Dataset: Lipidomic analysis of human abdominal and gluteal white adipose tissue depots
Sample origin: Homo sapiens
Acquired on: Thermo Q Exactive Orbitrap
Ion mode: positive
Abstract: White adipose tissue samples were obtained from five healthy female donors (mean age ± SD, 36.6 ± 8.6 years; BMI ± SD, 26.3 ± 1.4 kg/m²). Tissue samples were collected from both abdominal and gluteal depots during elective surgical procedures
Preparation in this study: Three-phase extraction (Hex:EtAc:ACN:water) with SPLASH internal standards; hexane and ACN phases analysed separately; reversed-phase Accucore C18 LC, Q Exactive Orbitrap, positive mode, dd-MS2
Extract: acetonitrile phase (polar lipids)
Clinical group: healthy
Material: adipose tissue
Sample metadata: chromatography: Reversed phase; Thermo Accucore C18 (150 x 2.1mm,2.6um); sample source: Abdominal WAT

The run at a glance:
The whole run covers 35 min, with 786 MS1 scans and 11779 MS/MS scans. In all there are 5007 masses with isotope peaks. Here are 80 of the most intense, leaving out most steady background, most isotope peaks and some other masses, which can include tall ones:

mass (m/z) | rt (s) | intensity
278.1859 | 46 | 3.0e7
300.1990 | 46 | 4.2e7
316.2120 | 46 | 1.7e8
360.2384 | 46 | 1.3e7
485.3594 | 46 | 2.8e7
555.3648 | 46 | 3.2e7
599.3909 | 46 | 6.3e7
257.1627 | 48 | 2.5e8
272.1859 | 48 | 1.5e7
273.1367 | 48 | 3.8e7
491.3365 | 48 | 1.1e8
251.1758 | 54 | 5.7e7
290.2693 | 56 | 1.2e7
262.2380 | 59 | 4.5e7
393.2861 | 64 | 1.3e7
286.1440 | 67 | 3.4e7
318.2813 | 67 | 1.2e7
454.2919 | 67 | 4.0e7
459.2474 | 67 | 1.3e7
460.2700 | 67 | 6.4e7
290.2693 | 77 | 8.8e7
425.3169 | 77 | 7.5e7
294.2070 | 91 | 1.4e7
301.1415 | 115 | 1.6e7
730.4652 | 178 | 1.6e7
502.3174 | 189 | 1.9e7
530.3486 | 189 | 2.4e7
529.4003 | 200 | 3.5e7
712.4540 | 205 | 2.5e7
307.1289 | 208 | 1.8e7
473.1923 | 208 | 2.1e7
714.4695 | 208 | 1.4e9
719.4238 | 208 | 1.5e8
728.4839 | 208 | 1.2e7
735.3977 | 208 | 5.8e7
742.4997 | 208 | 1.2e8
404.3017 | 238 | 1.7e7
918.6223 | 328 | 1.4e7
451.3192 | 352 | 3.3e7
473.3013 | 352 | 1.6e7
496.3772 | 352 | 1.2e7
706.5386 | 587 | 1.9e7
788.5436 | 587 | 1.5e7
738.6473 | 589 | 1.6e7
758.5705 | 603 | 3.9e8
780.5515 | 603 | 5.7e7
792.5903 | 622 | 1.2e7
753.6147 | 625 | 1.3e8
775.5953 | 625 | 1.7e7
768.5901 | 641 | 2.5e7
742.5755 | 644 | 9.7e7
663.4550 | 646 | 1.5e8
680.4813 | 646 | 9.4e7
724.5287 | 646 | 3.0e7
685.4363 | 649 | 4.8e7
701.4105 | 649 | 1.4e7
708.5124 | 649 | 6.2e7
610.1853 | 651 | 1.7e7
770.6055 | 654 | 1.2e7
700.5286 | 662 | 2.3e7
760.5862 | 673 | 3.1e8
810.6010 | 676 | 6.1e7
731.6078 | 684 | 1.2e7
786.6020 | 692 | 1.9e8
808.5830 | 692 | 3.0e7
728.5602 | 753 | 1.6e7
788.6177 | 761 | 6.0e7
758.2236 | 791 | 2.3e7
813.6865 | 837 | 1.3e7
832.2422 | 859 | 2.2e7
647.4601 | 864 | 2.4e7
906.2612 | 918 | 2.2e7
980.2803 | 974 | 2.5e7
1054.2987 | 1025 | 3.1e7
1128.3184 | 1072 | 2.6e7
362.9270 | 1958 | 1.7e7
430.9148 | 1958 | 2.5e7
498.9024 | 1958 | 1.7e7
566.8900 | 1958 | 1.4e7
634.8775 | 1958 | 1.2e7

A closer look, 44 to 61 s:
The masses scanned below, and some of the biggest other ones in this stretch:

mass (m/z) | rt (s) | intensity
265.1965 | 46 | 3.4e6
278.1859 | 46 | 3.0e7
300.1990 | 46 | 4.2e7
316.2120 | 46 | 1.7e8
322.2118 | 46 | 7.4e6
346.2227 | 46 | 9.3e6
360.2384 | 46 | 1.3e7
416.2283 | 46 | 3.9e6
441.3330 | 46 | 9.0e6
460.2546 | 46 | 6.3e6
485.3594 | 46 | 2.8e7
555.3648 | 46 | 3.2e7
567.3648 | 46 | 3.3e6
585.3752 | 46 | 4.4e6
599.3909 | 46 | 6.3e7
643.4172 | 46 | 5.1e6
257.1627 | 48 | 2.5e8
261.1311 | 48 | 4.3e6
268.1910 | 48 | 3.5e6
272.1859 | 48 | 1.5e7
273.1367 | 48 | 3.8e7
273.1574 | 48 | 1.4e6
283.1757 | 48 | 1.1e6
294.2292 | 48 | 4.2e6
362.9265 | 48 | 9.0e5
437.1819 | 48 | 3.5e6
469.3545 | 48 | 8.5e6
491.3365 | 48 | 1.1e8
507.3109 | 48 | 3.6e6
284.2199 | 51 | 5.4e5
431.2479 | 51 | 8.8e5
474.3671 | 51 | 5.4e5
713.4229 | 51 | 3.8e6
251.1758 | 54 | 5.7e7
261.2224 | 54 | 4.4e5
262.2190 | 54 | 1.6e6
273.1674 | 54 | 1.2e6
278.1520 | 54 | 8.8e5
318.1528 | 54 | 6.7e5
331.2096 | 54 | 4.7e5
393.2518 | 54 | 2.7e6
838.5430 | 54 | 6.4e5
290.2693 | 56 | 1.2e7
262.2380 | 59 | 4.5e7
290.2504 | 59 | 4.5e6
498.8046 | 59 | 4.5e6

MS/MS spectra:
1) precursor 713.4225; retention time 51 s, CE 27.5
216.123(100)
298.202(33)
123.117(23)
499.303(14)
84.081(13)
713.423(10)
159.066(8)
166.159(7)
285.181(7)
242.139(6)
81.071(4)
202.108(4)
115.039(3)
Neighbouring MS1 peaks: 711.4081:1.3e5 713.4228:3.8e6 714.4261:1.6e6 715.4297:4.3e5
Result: Ion C34H62N2NaO12+, likely [2M+Na]+ of C17H31NO6; structure open. This ion alone may not settle the call.
Peak formulas, by exact mass:
713.423 C34H62N2NaO12+ precursor
499.303 C25H43N2O8+
298.202 C16H28NO4+
285.181 C14H25N2O4+
242.139 C12H20NO4+
216.123 C10H18NO4+
202.108 C9H16NO4+
166.159 C11H20N+
159.066 C7H11O4+
123.117 C9H15+
84.081 C5H10N+
81.071 C6H9+

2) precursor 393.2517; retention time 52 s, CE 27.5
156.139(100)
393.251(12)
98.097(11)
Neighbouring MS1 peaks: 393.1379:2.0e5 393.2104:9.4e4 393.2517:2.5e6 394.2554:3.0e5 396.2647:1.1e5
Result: Ranked ion formulas (unconfirmed): C18H38N2O5P+ 0.15. Low-mass fragments fit 156.139 C9H18NO+, 98.097 C6H12N+.

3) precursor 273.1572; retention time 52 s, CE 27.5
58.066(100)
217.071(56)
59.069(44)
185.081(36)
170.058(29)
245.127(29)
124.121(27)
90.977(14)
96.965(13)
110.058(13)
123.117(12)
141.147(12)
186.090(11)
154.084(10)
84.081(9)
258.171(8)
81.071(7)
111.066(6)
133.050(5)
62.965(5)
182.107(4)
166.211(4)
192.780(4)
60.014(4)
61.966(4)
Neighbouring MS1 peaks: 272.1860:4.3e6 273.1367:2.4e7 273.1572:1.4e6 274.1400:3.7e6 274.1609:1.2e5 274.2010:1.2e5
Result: [M+Na]+ of C14H22N2O2, probably Lidocaine-N-Oxide, CC[N+]([O-])(CC)CC(=O)Nc1c(C)cccc1C. This ion alone may not settle the call. The spectrum may be mixed.
Peak formulas, by exact mass:
245.127 C12H18N2NaO2+ (loss of C2H4)
186.090 C10H13NNaO+ (loss of C4H9NO)
185.081 C10H12NNaO+•
170.058 C9H9NNaO+ (loss of C5H13NO)
154.084 C6H13NNaO2+ (loss of C8H9N)
123.117 C9H15+ (loss of C5H7N2NaO2)
110.058 C4H9NNaO+ (loss of C10H13NO)
84.081 C5H10N+ (loss of C9H12NNaO2)
81.071 C6H9+ (loss of C8H13N2NaO2)
58.066 C3H8N+

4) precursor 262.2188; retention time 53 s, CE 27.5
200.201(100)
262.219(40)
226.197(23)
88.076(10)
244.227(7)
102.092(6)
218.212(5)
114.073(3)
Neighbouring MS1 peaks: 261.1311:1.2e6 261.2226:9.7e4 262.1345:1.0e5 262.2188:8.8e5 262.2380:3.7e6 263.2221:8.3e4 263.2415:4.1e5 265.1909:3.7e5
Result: Low-mass fragments fit 102.092 C5H12NO+, 88.076 C4H10NO+. The spectrum may be mixed.

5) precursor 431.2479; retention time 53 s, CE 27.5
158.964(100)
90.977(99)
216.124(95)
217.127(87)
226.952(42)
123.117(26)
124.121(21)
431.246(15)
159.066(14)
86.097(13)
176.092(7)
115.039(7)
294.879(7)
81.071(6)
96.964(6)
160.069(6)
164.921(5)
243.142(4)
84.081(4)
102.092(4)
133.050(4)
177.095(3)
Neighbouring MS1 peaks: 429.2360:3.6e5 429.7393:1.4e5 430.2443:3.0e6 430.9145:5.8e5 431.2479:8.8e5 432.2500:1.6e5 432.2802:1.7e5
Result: The ion is C21H36NO8+. The selected precursor is its M+1 isotope peak.

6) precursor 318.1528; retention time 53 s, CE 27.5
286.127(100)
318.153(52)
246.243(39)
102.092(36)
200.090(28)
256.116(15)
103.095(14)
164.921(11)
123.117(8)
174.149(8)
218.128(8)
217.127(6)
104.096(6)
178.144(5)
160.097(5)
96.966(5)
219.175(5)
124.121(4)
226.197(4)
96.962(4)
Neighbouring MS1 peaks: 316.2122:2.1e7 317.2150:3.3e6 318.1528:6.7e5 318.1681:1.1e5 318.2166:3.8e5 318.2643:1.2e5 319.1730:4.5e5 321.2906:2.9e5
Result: Mass differences fit CH4O to 286.127. Low-mass fragments fit 174.149 C9H20NO2+, 123.117 C9H15+, 102.092 C5H12NO+.

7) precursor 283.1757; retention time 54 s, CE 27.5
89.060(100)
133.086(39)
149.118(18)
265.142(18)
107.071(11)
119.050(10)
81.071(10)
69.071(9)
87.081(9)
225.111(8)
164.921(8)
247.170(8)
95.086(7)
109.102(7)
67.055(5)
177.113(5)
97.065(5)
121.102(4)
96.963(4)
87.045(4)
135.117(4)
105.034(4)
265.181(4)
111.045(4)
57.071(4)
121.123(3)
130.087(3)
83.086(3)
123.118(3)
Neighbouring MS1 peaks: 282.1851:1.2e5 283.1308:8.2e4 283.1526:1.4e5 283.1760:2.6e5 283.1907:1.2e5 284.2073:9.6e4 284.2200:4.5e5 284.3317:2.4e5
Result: [M+H]+ of C12H26O7, probably Hexaethylene glycol, OCCOCCOCCOCCOCCOCCO. The spectrum may be mixed.
Peak formulas, by exact mass:
177.113 C8H17O4+ (piece *CCOCCOCCOCCO)
149.118 C7H17O3+ (loss of C5H10O4)
135.117 C10H15+
133.086 C6H13O3+ (piece *CCOCCOCCO)
121.102 C9H13+
119.050 C8H7O+
109.102 C8H13+
107.071 C4H11O3+ (piece *OCCOCCO)
105.034 C7H5O+
97.065 C6H9O+
95.086 C7H11+
89.060 C4H9O2+ (piece *CCOCCO)
87.081 C5H11O+ (loss of C7H16O6)
87.045 C4H7O2+
81.071 C6H9+
69.071 C5H9+
67.055 C5H7+
Structure candidates for C12H26O7 [M+H]+, most likely first:
Hexaethylene glycol, OCCOCCOCCOCCOCCOCCO (80%)
other (20%)

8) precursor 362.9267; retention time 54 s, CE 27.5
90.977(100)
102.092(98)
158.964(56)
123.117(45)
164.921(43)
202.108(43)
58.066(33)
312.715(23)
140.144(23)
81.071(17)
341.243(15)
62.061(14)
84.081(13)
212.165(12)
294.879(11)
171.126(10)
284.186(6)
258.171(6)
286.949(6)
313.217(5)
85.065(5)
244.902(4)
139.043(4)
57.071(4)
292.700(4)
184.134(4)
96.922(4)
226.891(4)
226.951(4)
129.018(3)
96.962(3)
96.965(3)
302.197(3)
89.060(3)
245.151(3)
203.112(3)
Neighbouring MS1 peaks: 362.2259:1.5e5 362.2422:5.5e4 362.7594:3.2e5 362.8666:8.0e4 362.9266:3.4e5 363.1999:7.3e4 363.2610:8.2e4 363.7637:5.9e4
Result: Low-mass fragments fit 140.144 C9H18N+, 123.117 C9H15+, 102.092 C5H12NO+, 84.081 C5H10N+, 81.071 C6H9+. The spectrum may be mixed.

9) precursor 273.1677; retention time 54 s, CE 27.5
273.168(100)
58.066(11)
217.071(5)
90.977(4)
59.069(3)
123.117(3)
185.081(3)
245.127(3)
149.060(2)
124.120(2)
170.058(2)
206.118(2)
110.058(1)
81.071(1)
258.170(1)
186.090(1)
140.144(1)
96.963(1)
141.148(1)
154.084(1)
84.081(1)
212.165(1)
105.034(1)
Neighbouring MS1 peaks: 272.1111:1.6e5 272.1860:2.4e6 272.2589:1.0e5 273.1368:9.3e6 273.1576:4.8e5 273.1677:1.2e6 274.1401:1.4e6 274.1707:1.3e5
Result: The ion is C12H26NaO5+. This ion alone may not settle the call. The spectrum may be mixed.

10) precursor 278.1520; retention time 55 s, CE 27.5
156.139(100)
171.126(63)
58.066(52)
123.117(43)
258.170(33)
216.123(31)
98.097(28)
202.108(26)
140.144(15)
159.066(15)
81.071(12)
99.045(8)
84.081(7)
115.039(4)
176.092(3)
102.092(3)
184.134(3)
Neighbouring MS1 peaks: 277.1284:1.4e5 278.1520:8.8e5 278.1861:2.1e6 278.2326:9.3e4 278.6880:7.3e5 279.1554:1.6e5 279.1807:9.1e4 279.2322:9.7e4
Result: Low-mass fragments fit 156.139 C9H18NO+, 140.144 C9H18N+, 123.117 C9H15+, 99.045 C5H7O2+, 98.097 C6H12N+, 84.081 C5H10N+, 81.071 C6H9+. The spectrum may be mixed.

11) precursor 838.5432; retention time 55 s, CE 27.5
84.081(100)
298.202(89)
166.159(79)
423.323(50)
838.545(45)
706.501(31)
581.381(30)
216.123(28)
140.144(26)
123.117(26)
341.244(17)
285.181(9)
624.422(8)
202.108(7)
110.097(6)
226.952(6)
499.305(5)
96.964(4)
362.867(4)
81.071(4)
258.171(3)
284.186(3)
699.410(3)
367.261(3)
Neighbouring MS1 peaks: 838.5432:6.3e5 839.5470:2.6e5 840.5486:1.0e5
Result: Mass differences fit C5H8O4 to 706.501. Low-mass fragments fit 166.159 C11H20N+, 140.144 C9H18N+, 123.117 C9H15+, 110.097 C7H12N+, 84.081 C5H10N+. Commonly read as 84.081 (lysine or pipecolate immonium), though other structures fit.

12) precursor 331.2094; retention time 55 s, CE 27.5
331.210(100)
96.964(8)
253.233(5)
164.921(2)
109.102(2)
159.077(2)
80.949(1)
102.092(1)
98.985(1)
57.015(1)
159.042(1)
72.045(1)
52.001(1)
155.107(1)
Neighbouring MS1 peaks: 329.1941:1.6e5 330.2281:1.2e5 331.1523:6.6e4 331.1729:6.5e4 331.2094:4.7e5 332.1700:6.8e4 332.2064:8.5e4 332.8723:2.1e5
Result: The ion is C15H32NaO6+. This ion alone may not settle the call.

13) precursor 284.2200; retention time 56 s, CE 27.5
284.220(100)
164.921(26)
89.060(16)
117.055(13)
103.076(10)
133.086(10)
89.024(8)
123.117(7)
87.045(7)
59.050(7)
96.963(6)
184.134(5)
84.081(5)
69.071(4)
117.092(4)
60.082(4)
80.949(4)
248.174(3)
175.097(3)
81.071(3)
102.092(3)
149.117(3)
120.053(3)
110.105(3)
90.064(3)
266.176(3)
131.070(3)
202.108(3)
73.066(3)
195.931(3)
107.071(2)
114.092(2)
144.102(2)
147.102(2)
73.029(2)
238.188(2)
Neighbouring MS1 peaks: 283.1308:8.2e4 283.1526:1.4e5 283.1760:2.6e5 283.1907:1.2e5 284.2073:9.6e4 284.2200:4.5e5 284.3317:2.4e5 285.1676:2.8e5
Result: The ion is C14H31NNaO3+. This ion alone may not settle the call. The spectrum may be mixed.
Peak formulas, by exact mass:
284.220 C14H31NNaO3+ precursor
149.117 C7H17O3+ (loss of C7H14NNa)
147.102 C7H15O3+ (loss of C7H16NNa)
144.102 C7H14NO2+
131.070 C6H11O3+
123.117 C9H15+
117.092 C6H13O2+ (loss of C8H18NNaO)
117.055 C5H9O3+
114.092 C6H12NO+
107.071 C4H11O3+ (loss of C10H20NNa)
103.076 C5H11O2+ (loss of C9H20NNaO)
102.092 C5H12NO+ (loss of C9H19NaO2)
89.024 C3H5O3+
87.045 C4H7O2+
84.081 C5H10N+
81.071 C6H9+
73.066 C4H9O+
73.029 C3H5O2+
69.071 C5H9+
60.082 C3H10N+
59.050 C3H7O+

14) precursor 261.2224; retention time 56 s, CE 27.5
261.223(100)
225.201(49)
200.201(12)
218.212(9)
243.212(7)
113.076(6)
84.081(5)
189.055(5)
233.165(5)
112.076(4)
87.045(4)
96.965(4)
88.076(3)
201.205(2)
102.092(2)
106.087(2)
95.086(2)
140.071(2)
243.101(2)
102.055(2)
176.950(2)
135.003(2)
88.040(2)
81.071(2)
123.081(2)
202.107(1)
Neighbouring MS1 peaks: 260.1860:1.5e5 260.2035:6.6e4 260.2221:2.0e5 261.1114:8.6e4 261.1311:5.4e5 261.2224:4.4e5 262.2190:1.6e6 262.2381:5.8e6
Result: Mass differences fit 2 H2O to 225.201. The spectrum may be mixed.

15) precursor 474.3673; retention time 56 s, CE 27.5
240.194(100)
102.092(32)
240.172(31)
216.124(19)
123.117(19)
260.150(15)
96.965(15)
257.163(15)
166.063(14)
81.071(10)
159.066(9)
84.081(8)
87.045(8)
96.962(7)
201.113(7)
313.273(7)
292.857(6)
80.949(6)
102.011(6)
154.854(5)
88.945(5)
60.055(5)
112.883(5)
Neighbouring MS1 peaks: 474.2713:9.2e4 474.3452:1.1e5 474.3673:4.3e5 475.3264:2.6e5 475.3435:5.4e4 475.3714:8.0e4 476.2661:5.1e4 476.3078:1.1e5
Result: Low-mass fragments fit 159.066 C7H11O4+, 123.117 C9H15+, 102.092 C5H12NO+, 87.045 C4H7O2+, 84.081 C5H10N+, 81.071 C6H9+.

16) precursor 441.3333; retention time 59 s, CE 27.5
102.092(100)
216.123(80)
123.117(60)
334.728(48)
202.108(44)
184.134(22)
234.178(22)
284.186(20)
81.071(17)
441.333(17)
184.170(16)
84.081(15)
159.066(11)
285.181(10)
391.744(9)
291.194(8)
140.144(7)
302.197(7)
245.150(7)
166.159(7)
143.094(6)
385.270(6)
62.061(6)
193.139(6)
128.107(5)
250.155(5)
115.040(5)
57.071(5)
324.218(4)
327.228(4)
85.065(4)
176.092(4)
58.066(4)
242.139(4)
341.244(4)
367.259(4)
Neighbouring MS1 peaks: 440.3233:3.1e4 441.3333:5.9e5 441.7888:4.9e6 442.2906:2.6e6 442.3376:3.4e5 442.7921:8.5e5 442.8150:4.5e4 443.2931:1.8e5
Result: Best ion formula, uncertain: C24H45N2O5+. The spectrum may be mixed.
Peak formulas, by exact mass:
441.333 C24H45N2O5+ precursor
385.270 C20H37N2O5+ (loss of C4H8)
327.228 C17H31N2O4+ (loss of C7H14O)
324.218 C18H30NO4+ (loss of C6H15NO)
302.197 C15H28NO5+ (loss of C9H17N)
285.181 C14H25N2O4+ (loss of C10H20O)
284.186 C15H26NO4+ (loss of C9H19NO)
245.150 C11H21N2O4+ (loss of C13H24O)
216.123 C10H18NO4+
202.108 C9H16NO4+
184.170 C11H22NO+
184.134 C10H18NO2+
166.159 C11H20N+
159.066 C7H11O4+
140.144 C9H18N+
128.107 C7H14NO+
123.117 C9H15+
115.040 C5H7O3+
102.092 C5H12NO+
84.081 C5H10N+
81.071 C6H9+
62.061 C2H8NO+
57.071 C4H9+

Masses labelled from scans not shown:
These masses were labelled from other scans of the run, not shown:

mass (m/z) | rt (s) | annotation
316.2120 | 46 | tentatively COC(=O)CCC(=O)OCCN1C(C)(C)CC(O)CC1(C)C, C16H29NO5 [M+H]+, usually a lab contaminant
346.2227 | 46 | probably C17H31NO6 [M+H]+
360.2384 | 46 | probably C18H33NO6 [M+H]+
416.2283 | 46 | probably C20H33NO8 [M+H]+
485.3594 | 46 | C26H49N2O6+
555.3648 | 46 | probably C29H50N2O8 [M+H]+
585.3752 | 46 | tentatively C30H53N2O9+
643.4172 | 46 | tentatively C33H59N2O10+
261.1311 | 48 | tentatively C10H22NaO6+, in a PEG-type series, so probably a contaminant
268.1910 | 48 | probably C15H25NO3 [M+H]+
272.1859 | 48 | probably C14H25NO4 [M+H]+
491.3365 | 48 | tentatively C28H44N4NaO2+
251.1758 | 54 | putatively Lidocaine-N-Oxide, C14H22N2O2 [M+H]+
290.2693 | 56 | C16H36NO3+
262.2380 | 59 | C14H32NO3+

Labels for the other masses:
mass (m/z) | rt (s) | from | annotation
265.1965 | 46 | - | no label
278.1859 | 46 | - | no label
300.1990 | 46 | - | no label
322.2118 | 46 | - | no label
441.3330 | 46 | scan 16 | tentatively C24H45N2O5+ (the spectrum may be mixed)
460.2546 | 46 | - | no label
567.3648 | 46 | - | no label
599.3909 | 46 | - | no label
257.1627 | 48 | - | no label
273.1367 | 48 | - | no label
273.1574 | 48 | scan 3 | likely Lidocaine-N-Oxide, C14H22N2O2 [M+Na]+ (the spectrum may be mixed)
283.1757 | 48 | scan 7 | likely Hexaethylene glycol, C12H26O7 [M+H]+ (the spectrum may be mixed), usually a lab contaminant
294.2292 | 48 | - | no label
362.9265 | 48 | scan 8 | no label
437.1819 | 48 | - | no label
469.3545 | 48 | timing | probably [M+H]+ of the molecule that gives 491.3365 (tentatively C28H44N4O2)
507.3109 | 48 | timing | probably [M+K]+ of the molecule that gives 491.3365 (tentatively C28H44N4O2)
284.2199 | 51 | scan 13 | probably C14H31NNaO3+ (the spectrum may be mixed)
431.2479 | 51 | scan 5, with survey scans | probably an isotope peak of 430.2443
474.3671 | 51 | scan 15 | no label
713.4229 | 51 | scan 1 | probably C17H31NO6 [2M+Na]+
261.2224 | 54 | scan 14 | no label
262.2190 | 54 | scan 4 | no label
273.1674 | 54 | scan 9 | probably C12H26NaO5+ (the spectrum may be mixed)
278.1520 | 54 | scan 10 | no label
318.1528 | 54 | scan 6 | no label
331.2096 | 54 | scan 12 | probably C15H32NaO6+
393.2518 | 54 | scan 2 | no label
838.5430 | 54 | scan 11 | no label
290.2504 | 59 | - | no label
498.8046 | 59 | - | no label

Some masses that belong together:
- At 48 s, 3 masses probably come from one molecule, C28H44N4O2: 491.3365 [M+Na]+, 469.3545 [M+H]+ and 507.3109 [M+K]+.